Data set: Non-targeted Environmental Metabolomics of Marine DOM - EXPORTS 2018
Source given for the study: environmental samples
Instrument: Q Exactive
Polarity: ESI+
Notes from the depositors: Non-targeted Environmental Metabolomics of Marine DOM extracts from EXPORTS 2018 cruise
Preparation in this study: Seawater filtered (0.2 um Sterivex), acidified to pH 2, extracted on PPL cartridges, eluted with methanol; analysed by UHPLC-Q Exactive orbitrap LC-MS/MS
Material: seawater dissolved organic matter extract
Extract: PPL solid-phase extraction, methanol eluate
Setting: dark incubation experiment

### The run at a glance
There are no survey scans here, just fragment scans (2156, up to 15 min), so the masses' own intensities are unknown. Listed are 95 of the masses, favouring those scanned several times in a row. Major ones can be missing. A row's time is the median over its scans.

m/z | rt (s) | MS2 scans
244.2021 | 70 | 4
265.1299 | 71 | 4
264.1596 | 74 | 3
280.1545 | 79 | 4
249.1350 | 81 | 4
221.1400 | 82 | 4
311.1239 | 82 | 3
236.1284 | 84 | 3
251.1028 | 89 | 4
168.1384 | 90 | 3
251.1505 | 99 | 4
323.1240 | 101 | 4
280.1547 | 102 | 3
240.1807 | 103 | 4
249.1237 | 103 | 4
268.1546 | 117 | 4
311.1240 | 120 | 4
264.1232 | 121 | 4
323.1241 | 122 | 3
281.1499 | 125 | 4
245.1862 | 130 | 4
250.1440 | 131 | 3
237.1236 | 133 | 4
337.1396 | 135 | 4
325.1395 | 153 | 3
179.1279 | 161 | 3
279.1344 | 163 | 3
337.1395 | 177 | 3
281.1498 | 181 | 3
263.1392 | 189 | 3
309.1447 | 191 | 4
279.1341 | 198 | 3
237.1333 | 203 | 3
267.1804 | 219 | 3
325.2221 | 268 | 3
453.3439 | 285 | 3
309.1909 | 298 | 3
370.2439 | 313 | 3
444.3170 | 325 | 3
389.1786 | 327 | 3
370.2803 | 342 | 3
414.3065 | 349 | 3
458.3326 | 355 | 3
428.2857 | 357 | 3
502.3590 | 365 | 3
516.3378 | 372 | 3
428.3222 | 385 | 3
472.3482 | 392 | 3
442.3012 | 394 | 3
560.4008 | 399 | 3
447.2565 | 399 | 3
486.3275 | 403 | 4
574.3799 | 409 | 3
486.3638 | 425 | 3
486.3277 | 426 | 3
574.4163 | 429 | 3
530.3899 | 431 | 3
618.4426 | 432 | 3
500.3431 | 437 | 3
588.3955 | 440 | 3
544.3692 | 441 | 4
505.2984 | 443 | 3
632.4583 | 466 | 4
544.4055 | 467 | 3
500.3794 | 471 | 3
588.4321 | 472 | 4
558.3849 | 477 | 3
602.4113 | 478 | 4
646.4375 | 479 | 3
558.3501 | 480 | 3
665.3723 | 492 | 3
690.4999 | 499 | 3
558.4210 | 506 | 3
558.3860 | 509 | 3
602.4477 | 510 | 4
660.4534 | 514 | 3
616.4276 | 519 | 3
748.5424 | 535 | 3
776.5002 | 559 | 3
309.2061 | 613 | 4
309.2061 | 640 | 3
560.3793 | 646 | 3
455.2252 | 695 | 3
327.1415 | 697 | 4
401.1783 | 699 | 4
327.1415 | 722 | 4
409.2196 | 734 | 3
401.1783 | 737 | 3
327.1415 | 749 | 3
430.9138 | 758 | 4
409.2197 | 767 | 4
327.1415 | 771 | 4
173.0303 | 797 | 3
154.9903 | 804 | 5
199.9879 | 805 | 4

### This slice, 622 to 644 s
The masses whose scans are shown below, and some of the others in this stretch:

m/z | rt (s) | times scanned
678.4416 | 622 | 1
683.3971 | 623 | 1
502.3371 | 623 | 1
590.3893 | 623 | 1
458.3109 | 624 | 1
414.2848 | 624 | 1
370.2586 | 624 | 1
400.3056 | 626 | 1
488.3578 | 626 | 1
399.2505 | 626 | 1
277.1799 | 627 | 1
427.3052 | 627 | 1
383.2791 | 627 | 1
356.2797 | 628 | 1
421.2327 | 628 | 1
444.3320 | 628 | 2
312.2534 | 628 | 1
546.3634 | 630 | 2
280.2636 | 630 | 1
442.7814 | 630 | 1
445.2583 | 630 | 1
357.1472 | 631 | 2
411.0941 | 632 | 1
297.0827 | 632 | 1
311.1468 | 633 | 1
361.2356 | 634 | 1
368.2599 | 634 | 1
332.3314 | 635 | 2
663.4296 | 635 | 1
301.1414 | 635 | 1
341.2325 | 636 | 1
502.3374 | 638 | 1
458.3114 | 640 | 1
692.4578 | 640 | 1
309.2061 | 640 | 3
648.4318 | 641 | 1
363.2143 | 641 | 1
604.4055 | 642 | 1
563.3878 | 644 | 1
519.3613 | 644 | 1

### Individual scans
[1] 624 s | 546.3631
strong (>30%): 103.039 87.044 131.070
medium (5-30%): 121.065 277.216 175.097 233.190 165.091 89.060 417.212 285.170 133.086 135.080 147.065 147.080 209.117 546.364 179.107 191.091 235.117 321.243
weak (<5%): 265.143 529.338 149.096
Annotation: Likely formula C28H48O9 ([M+NH4]+, ion C28H52NO9+). Confidence 1.00. Class: Benzene and substituted derivatives.
Possible structures for C28H48O9 [M+NH4]+ (probability):
  CC(C)(C)CC(C)(C)c1ccc(OCCOCCOCCOCCOCCOCCOCC(=O)O)cc1 (in silico), p=0.22
  CCCCCCCCc1ccc(OCCOCCOCCOCCOCCOCCOCC(=O)O)cc1, p=0.06
  other, p=0.72
Assigned peaks:
  546.364 = C28H52NO9+ (precursor)
  417.212 = C20H33O9+
  321.243 = C20H33O3+
  285.170 = C15H25O5+
  277.216 = C18H29O2+
  265.143 = C15H21O4+
  235.117 = C10H19O6+
  233.190 = C16H25O+
  209.117 = C12H17O3+
  191.091 = C8H15O5+
  179.107 = C11H15O2+
  175.097 = C8H15O4+
  165.091 = C10H13O2+
  147.080 = C10H11O+
  147.065 = C6H11O4+
  135.080 = C9H11O+
  133.086 = C6H13O3+
  131.070 = C6H11O3+
  121.065 = C8H9O+
  103.039 = C4H7O3+
  89.060 = C4H9O2+
  87.044 = C4H7O2+

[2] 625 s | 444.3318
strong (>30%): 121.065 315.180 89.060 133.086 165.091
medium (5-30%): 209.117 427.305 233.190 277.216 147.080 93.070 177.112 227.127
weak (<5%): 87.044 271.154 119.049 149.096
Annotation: Likely CC(C)(C)CC(C)(C)c1ccc(OCCOCCOCCOCCOCCO)cc1 (C24H42O6, [M+NH4]+). Confidence 0.76. Class: Benzene and substituted derivatives.
Possible structures for C24H42O6 [M+NH4]+ (probability):
  CC(C)(C)CC(C)(C)c1ccc(OCCOCCOCCOCCOCCO)cc1, p=0.76
  other, p=0.24
Assigned peaks:
  427.305 = C24H43O6+ (loss of NH3)
  315.180 = C16H27O6+
  271.154 = C14H23O5+
  233.190 = C16H25O+
  227.127 = C12H19O4+
  209.117 = C12H17O3+
  165.091 = C10H13O2+
  147.080 = C10H11O+
  121.065 = C8H9O+
  93.070 = C7H9+
  87.044 = C4H7O2+

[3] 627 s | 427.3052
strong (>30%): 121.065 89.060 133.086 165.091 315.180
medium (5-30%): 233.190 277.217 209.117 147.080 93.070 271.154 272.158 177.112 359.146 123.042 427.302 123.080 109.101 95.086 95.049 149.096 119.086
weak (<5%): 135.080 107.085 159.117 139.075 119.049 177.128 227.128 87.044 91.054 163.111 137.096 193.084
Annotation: Comes out with scan 2, and the two masses fit one molecule, C24H42O6, as [M+NH4]+ there and [M+H]+ here. Likely CC(C)(C)CC(C)(C)c1ccc(OCCOCCOCCOCCOCCO)cc1 (C24H42O6, [M+H]+). Confidence 0.71. Class: Benzene and substituted derivatives.
Possible structures for C24H42O6 [M+H]+ (probability):
  CC(C)(C)CC(C)(C)c1ccc(OCCOCCOCCOCCOCCO)cc1, p=0.71
  other, p=0.29
Assigned peaks:
  427.302 = C24H43O6+ (precursor)
  315.180 = C16H27O6+
  277.217 = C18H29O2+
  271.154 = C14H23O5+
  233.190 = C16H25O+
  209.117 = C12H17O3+
  165.091 = C10H13O2+
  159.117 = C12H15+
  149.096 = C10H13O+
  147.080 = C10H11O+
  135.080 = C9H11O+
  123.080 = C8H11O+
  121.065 = C8H9O+
  119.086 = C9H11+
  109.101 = C8H13+
  107.085 = C8H11+
  95.086 = C7H11+
  95.049 = C6H7O+
  93.070 = C7H9+

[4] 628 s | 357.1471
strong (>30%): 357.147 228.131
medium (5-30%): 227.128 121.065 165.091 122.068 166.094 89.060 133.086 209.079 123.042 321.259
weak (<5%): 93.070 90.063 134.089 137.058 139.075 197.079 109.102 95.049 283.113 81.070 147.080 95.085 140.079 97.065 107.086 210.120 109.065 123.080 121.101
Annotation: By mass alone: 133.086 C6H13O3+, 121.065 C8H9O+, 109.102 C8H13+, 95.049 C6H7O+, 93.070 C7H9+, 89.060 C4H9O2+.

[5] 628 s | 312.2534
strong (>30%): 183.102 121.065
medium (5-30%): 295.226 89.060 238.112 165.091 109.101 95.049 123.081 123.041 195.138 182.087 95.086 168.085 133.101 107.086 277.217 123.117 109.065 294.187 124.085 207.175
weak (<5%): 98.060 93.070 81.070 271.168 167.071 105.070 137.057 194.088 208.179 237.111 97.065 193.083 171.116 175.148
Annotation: The ion is C18H34NO3+. Confidence 1.00.
Assigned peaks:
  295.226 = C18H31O3+ (loss of NH3)
  277.217 = C18H29O2+ (loss of H2O + NH3)
  207.175 = C14H23O+
  195.138 = C12H19O2+
  183.102 = C10H15O3+
  167.071 = C9H11O3+
  165.091 = C10H13O2+
  133.101 = C10H13+
  123.117 = C9H15+
  123.081 = C8H11O+
  121.065 = C8H9O+
  109.101 = C8H13+
  109.065 = C7H9O+
  107.086 = C8H11+
  105.070 = C8H9+
  95.086 = C7H11+
  95.049 = C6H7O+
  93.070 = C7H9+
  81.070 = C6H9+

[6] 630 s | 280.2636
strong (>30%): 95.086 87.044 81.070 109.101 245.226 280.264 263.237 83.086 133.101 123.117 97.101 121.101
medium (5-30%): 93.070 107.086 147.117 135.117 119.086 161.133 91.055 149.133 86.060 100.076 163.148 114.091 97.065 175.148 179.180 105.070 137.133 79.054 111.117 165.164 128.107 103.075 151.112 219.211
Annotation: Probably FA 18:2 amide, C18H33NO, as [M+H]+. Confidence 0.78.
Assigned peaks:
  280.264 = C18H34NO+ (precursor)
  263.237 = C18H31O+ (loss of NH3)
  245.226 = C18H29+ (loss of H2O + NH3)
  219.211 = C16H27+ (loss of C2H7NO)
  179.180 = C13H23+
  165.164 = C12H21+
  163.148 = C12H19+
  151.112 = C10H15O+
  149.133 = C11H17+
  147.117 = C11H15+
  137.133 = C10H17+
  135.117 = C10H15+
  133.101 = C10H13+
  128.107 = C7H14NO+
  123.117 = C9H15+
  121.101 = C9H13+
  119.086 = C9H11+
  114.091 = C6H12NO+
  111.117 = C8H15+
  109.101 = C8H13+
  107.086 = C8H11+
  105.070 = C8H9+
  100.076 = C5H10NO+
  97.101 = C7H13+
  97.065 = C6H9O+
  95.086 = C7H11+
  93.070 = C7H9+
  91.055 = C7H7+
  86.060 = C4H8NO+
  83.086 = C6H11+
  81.070 = C6H9+
  79.054 = C6H7+

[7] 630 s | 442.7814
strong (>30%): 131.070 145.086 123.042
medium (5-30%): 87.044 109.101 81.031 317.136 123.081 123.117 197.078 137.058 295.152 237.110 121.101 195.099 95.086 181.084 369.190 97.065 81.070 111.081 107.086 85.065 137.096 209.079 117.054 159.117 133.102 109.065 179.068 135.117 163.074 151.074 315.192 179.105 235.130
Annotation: By mass alone: 159.117 C12H15+, 145.086 C7H13O3+, 137.096 C9H13O+, 135.117 C10H15+, 133.102 C10H13+, 131.070 C6H11O3+, 123.117 C9H15+, 123.081 C8H11O+, 121.101 C9H13+, 117.054 C5H9O3+, 111.081 C7H11O+, 109.101 C8H13+, 109.065 C7H9O+, 107.086 C8H11+, 97.065 C6H9O+, 95.086 C7H11+, 87.044 C4H7O2+, 85.065 C5H9O+, 81.070 C6H9+.

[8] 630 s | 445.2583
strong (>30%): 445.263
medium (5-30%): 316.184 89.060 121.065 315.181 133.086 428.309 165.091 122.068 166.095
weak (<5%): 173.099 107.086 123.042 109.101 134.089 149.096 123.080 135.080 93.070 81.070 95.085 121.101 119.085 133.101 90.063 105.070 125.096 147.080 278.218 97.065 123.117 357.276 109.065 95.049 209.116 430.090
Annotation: By mass alone: 135.080 C9H11O+, 133.101 C10H13+, 133.086 C6H13O3+, 125.096 C8H13O+, 123.117 C9H15+, 121.101 C9H13+, 121.065 C8H9O+, 119.085 C9H11+, 109.101 C8H13+, 109.065 C7H9O+, 107.086 C8H11+, 105.070 C8H9+, 97.065 C6H9O+, 95.085 C7H11+, 95.049 C6H7O+, 93.070 C7H9+, 89.060 C4H9O2+, 81.070 C6H9+.

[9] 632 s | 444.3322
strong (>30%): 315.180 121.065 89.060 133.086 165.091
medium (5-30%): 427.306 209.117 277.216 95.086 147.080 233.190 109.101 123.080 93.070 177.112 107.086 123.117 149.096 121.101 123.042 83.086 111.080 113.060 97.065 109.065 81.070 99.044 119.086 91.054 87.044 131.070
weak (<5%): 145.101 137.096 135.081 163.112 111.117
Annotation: Likely CC(C)(C)CC(C)(C)c1ccc(OCCOCCOCCOCCOCCO)cc1 (C24H42O6, [M+NH4]+). Confidence 0.74. Class: Benzene and substituted derivatives.
Possible structures for C24H42O6 [M+NH4]+ (probability):
  CC(C)(C)CC(C)(C)c1ccc(OCCOCCOCCOCCOCCO)cc1, p=0.74
  other, p=0.26
Assigned peaks:
  427.306 = C24H43O6+ (loss of NH3)
  315.180 = C16H27O6+
  233.190 = C16H25O+
  209.117 = C12H17O3+
  165.091 = C10H13O2+
  163.112 = C11H15O+
  149.096 = C10H13O+
  147.080 = C10H11O+
  145.101 = C11H13+
  137.096 = C9H13O+
  135.081 = C9H11O+
  131.070 = C6H11O3+
  123.117 = C9H15+
  123.080 = C8H11O+
  121.101 = C9H13+
  121.065 = C8H9O+
  119.086 = C9H11+
  113.060 = C6H9O2+
  111.117 = C8H15+
  111.080 = C7H11O+
  109.101 = C8H13+
  109.065 = C7H9O+
  107.086 = C8H11+
  99.044 = C5H7O2+
  97.065 = C6H9O+
  95.086 = C7H11+
  93.070 = C7H9+
  91.054 = C7H7+
  87.044 = C4H7O2+
  83.086 = C6H11+
  81.070 = C6H9+

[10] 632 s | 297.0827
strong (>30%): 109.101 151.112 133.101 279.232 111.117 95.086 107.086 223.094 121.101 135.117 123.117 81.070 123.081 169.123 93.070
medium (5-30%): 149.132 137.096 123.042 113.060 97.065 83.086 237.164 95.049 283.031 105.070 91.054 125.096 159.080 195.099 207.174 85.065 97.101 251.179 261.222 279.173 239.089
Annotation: By mass alone: 97.065 C6H9O+, 95.086 C7H11+, 95.049 C6H7O+, 93.070 C7H9+, 91.054 C7H7+, 85.065 C5H9O+, 83.086 C6H11+, 81.070 C6H9+.

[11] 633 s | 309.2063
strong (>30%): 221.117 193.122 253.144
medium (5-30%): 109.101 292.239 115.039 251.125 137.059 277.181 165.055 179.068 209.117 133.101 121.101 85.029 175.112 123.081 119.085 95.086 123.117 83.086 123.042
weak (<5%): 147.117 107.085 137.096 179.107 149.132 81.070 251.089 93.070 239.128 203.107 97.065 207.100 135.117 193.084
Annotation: Likely formula C18H28O4 ([M+H]+, ion C18H29O4+). Confidence 0.84.
Assigned peaks:
  277.181 = C17H25O3+ (loss of CH4O)
  253.144 = C14H21O4+ (loss of C4H8)
  221.117 = C13H17O3+ (loss of C5H12O)
  209.117 = C12H17O3+
  193.122 = C12H17O2+
  179.107 = C11H15O2+
  175.112 = C12H15O+
  165.055 = C9H9O3+
  147.117 = C11H15+
  137.096 = C9H13O+
  137.059 = C8H9O2+
  133.101 = C10H13+
  123.117 = C9H15+
  123.081 = C8H11O+
  121.101 = C9H13+
  119.085 = C9H11+
  115.039 = C5H7O3+
  109.101 = C8H13+
  107.085 = C8H11+
  95.086 = C7H11+
  85.029 = C4H5O2+
  83.086 = C6H11+

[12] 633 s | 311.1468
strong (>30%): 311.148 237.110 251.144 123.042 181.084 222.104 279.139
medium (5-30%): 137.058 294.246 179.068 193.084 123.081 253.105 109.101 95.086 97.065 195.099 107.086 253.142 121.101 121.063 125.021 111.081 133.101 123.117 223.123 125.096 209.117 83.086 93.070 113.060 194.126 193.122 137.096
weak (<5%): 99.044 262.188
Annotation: Ion formula probably C14H24NaO6+. Confidence 0.84.
Assigned peaks:
  311.148 = C14H24NaO6+ (precursor)
  253.105 = C11H18NaO5+ (loss of C3H6O)
  237.110 = C11H18NaO4+ (loss of C3H6O2)
  209.117 = C12H17O3+
  195.099 = C9H16NaO3+
  193.122 = C12H17O2+
  193.084 = C9H14NaO3+
  181.084 = C8H14NaO3+
  179.068 = C8H12NaO3+
  137.096 = C9H13O+
  137.058 = C6H10NaO2+
  133.101 = C10H13+
  125.096 = C8H13O+
  125.021 = C4H6NaO3+
  123.117 = C9H15+
  123.081 = C8H11O+
  123.042 = C5H8NaO2+
  121.101 = C9H13+
  121.063 = C6H10NaO+
  113.060 = C6H9O2+
  111.081 = C7H11O+
  109.101 = C8H13+
  107.086 = C8H11+
  99.044 = C5H7O2+
  97.065 = C6H9O+
  95.086 = C7H11+
  93.070 = C7H9+
  83.086 = C6H11+

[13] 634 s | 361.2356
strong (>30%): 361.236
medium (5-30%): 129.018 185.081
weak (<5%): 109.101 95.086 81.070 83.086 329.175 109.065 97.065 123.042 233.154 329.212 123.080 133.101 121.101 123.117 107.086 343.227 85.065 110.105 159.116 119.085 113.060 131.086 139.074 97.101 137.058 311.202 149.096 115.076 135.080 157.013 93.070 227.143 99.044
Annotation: Ranked ion formulas (unconfirmed): C20H34NaO4+, score 0.33. By mass alone: 159.116 C12H15+, 157.013 C6H5O5+, 149.096 C10H13O+, 135.080 C9H11O+, 133.101 C10H13+, 131.086 C10H11+, 129.018 C5H5O4+, 123.117 C9H15+, 123.080 C8H11O+, 121.101 C9H13+, 119.085 C9H11+, 115.076 C6H11O2+, 113.060 C6H9O2+, 109.101 C8H13+, 109.065 C7H9O+, 107.086 C8H11+, 99.044 C5H7O2+, 97.101 C7H13+, 97.065 C6H9O+, 95.086 C7H11+, 93.070 C7H9+, 85.065 C5H9O+, 83.086 C6H11+, 81.070 C6H9+.

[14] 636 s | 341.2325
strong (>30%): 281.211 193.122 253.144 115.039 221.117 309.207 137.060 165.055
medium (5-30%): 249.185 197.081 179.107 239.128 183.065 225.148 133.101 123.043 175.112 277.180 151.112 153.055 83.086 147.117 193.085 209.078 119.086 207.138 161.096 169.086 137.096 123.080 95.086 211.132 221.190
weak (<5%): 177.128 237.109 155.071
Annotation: Likely formula C19H32O5 ([M+H]+, ion C19H33O5+). Confidence 0.90.
Assigned peaks:
  309.207 = C18H29O4+ (loss of CH4O)
  281.211 = C17H29O3+ (loss of C2H4O2)
  277.180 = C17H25O3+
  253.144 = C14H21O4+ (loss of C5H12O)
  249.185 = C16H25O2+ (loss of C3H8O3)
  239.128 = C13H19O4+
  225.148 = C13H21O3+
  221.190 = C15H25O+
  211.132 = C12H19O3+
  207.138 = C13H19O2+
  197.081 = C10H13O4+
  193.122 = C12H17O2+
  183.065 = C9H11O4+
  179.107 = C11H15O2+
  177.128 = C12H17O+
  175.112 = C12H15O+
  169.086 = C9H13O3+
  165.055 = C9H9O3+
  161.096 = C11H13O+
  155.071 = C8H11O3+
  153.055 = C8H9O3+
  151.112 = C10H15O+
  147.117 = C11H15+
  137.096 = C9H13O+
  137.060 = C8H9O2+
  133.101 = C10H13+
  123.080 = C8H11O+
  119.086 = C9H11+
  115.039 = C5H7O3+
  95.086 = C7H11+
  83.086 = C6H11+

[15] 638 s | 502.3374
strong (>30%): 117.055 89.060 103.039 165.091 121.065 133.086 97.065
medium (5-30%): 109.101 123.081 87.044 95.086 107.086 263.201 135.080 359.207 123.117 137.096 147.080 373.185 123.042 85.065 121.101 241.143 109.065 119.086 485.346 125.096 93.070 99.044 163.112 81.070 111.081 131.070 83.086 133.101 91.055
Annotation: Ion formula probably C26H48NO8+. Confidence 0.84.
Assigned peaks:
  373.185 = C18H29O8+
  359.207 = C18H31O7+
  263.201 = C17H27O2+
  241.143 = C13H21O4+
  165.091 = C10H13O2+
  163.112 = C11H15O+
  147.080 = C10H11O+
  137.096 = C9H13O+
  135.080 = C9H11O+
  133.101 = C10H13+
  133.086 = C6H13O3+
  131.070 = C6H11O3+
  125.096 = C8H13O+
  123.117 = C9H15+
  123.081 = C8H11O+
  121.101 = C9H13+
  121.065 = C8H9O+
  119.086 = C9H11+
  117.055 = C5H9O3+
  111.081 = C7H11O+
  109.101 = C8H13+
  109.065 = C7H9O+
  107.086 = C8H11+
  103.039 = C4H7O3+
  99.044 = C5H7O2+
  97.065 = C6H9O+
  95.086 = C7H11+
  93.070 = C7H9+
  91.055 = C7H7+
  89.060 = C4H9O2+
  87.044 = C4H7O2+
  85.065 = C5H9O+
  83.086 = C6H11+
  81.070 = C6H9+

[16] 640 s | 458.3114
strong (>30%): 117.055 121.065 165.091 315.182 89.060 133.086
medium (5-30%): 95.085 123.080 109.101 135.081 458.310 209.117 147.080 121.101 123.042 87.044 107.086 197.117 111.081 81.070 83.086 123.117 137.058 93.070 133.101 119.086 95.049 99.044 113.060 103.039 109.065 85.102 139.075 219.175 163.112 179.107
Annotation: Ion formula probably C24H44NO7+. This spectrum alone may not be enough to confirm it. Confidence 0.69.
Assigned peaks:
  458.310 = C24H44NO7+ (precursor)
  219.175 = C15H23O+
  209.117 = C12H17O3+
  197.117 = C11H17O3+
  179.107 = C11H15O2+
  165.091 = C10H13O2+
  163.112 = C11H15O+
  147.080 = C10H11O+
  139.075 = C8H11O2+
  135.081 = C9H11O+
  133.101 = C10H13+
  123.117 = C9H15+
  123.080 = C8H11O+
  121.101 = C9H13+
  121.065 = C8H9O+
  119.086 = C9H11+
  117.055 = C5H9O3+
  113.060 = C6H9O2+
  111.081 = C7H11O+
  109.101 = C8H13+
  109.065 = C7H9O+
  107.086 = C8H11+
  103.039 = C4H7O3+
  99.044 = C5H7O2+
  95.085 = C7H11+
  95.049 = C6H7O+
  93.070 = C7H9+
  87.044 = C4H7O2+
  85.102 = C6H13+
  83.086 = C6H11+
  81.070 = C6H9+

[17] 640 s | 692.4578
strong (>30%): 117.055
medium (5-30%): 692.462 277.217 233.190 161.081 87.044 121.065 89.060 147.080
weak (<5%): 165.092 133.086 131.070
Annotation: Likely formula C35H62O12 ([M+NH4]+, ion C35H66NO12+). Confidence 0.99. Class: Benzene and substituted derivatives.
Possible structures for C35H62O12 [M+NH4]+ (probability):
  COC(=O)COCCOCCOCCOCCOCCOCCOCCOCCOCCOc1ccc(C(C)(C)CC(C)(C)C)cc1 (in silico), p=0.20
  CCCCCCCCc1ccc(OCCOCCOCCOCCOCCOCCOCCOCCOCCOCC(=O)OC)cc1, p=0.06
  other, p=0.74
Assigned peaks:
  692.462 = C35H66NO12+ (precursor)
  277.217 = C18H29O2+
  233.190 = C16H25O+
  165.092 = C10H13O2+
  161.081 = C7H13O4+
  147.080 = C10H11O+
  133.086 = C6H13O3+
  121.065 = C8H9O+
  117.055 = C5H9O3+
  89.060 = C4H9O2+
  87.044 = C4H7O2+

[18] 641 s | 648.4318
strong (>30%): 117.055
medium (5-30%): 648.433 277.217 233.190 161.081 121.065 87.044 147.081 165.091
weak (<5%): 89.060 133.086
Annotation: Likely formula C33H58O11 ([M+NH4]+, ion C33H62NO11+). Confidence 0.99. Class: Benzene and substituted derivatives.
Possible structures for C33H58O11 [M+NH4]+ (probability):
  COC(=O)COCCOCCOCCOCCOCCOCCOCCOCCOc1ccc(C(C)(C)CC(C)(C)C)cc1 (in silico), p=0.19
  CCCCCCCCc1ccc(OCCOCCOCCOCCOCCOCCOCCOCCOCC(=O)OC)cc1, p=0.04
  other, p=0.77
Assigned peaks:
  648.433 = C33H62NO11+ (precursor)
  277.217 = C18H29O2+
  233.190 = C16H25O+
  165.091 = C10H13O2+
  161.081 = C7H13O4+
  147.081 = C10H11O+
  133.086 = C6H13O3+
  121.065 = C8H9O+
  117.055 = C5H9O3+
  89.060 = C4H9O2+
  87.044 = C4H7O2+

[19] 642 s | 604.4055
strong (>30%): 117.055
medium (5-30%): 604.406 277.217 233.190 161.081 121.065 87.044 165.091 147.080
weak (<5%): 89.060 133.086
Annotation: Likely formula C31H54O10 ([M+NH4]+, ion C31H58NO10+). Confidence 0.99. Class: Benzene and substituted derivatives.
Possible structures for C31H54O10 [M+NH4]+ (probability):
  COC(=O)COCCOCCOCCOCCOCCOCCOCCOc1ccc(C(C)(C)CC(C)(C)C)cc1 (in silico), p=0.17
  CCCCCCCCc1ccc(OCCOCCOCCOCCOCCOCCOCCOCC(=O)OC)cc1, p=0.10
  other, p=0.73
Assigned peaks:
  604.406 = C31H58NO10+ (precursor)
  277.217 = C18H29O2+
  233.190 = C16H25O+
  165.091 = C10H13O2+
  161.081 = C7H13O4+
  147.080 = C10H11O+
  121.065 = C8H9O+
  117.055 = C5H9O3+
  89.060 = C4H9O2+
  87.044 = C4H7O2+

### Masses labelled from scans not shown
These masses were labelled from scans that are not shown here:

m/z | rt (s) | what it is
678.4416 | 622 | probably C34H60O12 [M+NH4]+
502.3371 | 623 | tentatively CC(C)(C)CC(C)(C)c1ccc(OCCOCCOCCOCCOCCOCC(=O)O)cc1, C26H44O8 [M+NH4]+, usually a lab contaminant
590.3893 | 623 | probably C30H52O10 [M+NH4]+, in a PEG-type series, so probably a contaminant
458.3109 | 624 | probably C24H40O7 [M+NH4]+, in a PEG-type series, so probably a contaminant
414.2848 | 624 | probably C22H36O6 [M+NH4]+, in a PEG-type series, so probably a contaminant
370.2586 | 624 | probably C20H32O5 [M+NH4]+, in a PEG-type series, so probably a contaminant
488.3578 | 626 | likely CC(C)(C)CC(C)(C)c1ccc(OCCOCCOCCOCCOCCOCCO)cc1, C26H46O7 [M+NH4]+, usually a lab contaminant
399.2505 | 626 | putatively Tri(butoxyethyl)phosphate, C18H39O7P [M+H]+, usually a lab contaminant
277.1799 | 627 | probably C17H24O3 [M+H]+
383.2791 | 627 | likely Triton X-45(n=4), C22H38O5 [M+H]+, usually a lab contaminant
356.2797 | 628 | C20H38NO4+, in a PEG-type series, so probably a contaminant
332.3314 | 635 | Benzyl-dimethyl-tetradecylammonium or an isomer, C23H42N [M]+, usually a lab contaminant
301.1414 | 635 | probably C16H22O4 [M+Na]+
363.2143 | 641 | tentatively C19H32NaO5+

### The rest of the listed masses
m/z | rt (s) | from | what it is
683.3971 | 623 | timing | probably [M+Na]+ of the molecule that gives 678.4416 (C34H60O12)
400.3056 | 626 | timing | probably [M+NH4]+ of the molecule that gives 383.2791 (likely Triton X-45(n=4)), usually a lab contaminant
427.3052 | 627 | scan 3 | likely CC(C)(C)CC(C)(C)c1ccc(OCCOCCOCCOCCOCCO)cc1, C24H42O6 [M+H]+, usually a lab contaminant
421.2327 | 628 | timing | probably [M+Na]+ of the molecule that gives 399.2505 (putatively Tri(butoxyethyl)phosphate), usually a lab contaminant
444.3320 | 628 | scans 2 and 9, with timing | probably [M+NH4]+ of the molecule that gives 427.3052 (likely CC(C)(C)CC(C)(C)c1ccc(OCCOCCOCCOCCOCCO)cc1), usually a lab contaminant
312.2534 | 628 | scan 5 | C18H34NO3+, in a PEG-type series, so probably a contaminant
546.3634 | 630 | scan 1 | probably C28H48O9 [M+NH4]+, in a PEG-type series, so probably a contaminant
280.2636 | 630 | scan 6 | likely FA 18:2 amide, C18H33NO [M+H]+
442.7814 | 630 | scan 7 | no label
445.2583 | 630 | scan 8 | no label
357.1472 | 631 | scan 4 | no label
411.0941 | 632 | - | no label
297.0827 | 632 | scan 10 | no label
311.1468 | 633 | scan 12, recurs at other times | tentatively C14H24NaO6+ (perhaps background, or a peak's tail)
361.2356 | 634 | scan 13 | no label
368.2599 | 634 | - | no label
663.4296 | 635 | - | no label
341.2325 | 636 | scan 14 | probably C19H32O5 [M+H]+
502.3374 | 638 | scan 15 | tentatively C26H48NO8+, in a PEG-type series, so probably a contaminant
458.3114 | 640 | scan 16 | tentatively C24H44NO7+, in a PEG-type series, so probably a contaminant
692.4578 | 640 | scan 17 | probably C35H62O12 [M+NH4]+, in a PEG-type series, so probably a contaminant
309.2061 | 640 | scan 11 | probably C18H28O4 [M+H]+
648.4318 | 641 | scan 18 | probably C33H58O11 [M+NH4]+, in a PEG-type series, so probably a contaminant
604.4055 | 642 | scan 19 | probably C31H54O10 [M+NH4]+, in a PEG-type series, so probably a contaminant
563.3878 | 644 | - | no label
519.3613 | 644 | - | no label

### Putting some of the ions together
- At 622 s, 2 masses probably come from one molecule, C34H60O12: 678.4416 [M+NH4]+ and 683.3971 [M+Na]+.
- At 626 s, 2 masses probably come from one molecule, putatively Tri(butoxyethyl)phosphate (C18H39O7P), usually a lab contaminant: 399.2505 [M+H]+ and 421.2327 [M+Na]+.
- At 627 s, 2 masses probably come from one molecule, likely CC(C)(C)CC(C)(C)c1ccc(OCCOCCOCCOCCOCCO)cc1 (C24H42O6), usually a lab contaminant: 427.3052 [M+H]+ and 444.3320 [M+NH4]+.
- At 627 s, 2 masses probably come from one molecule, likely Triton X-45(n=4) (C22H38O5), usually a lab contaminant: 383.2791 [M+H]+ and 400.3056 [M+NH4]+.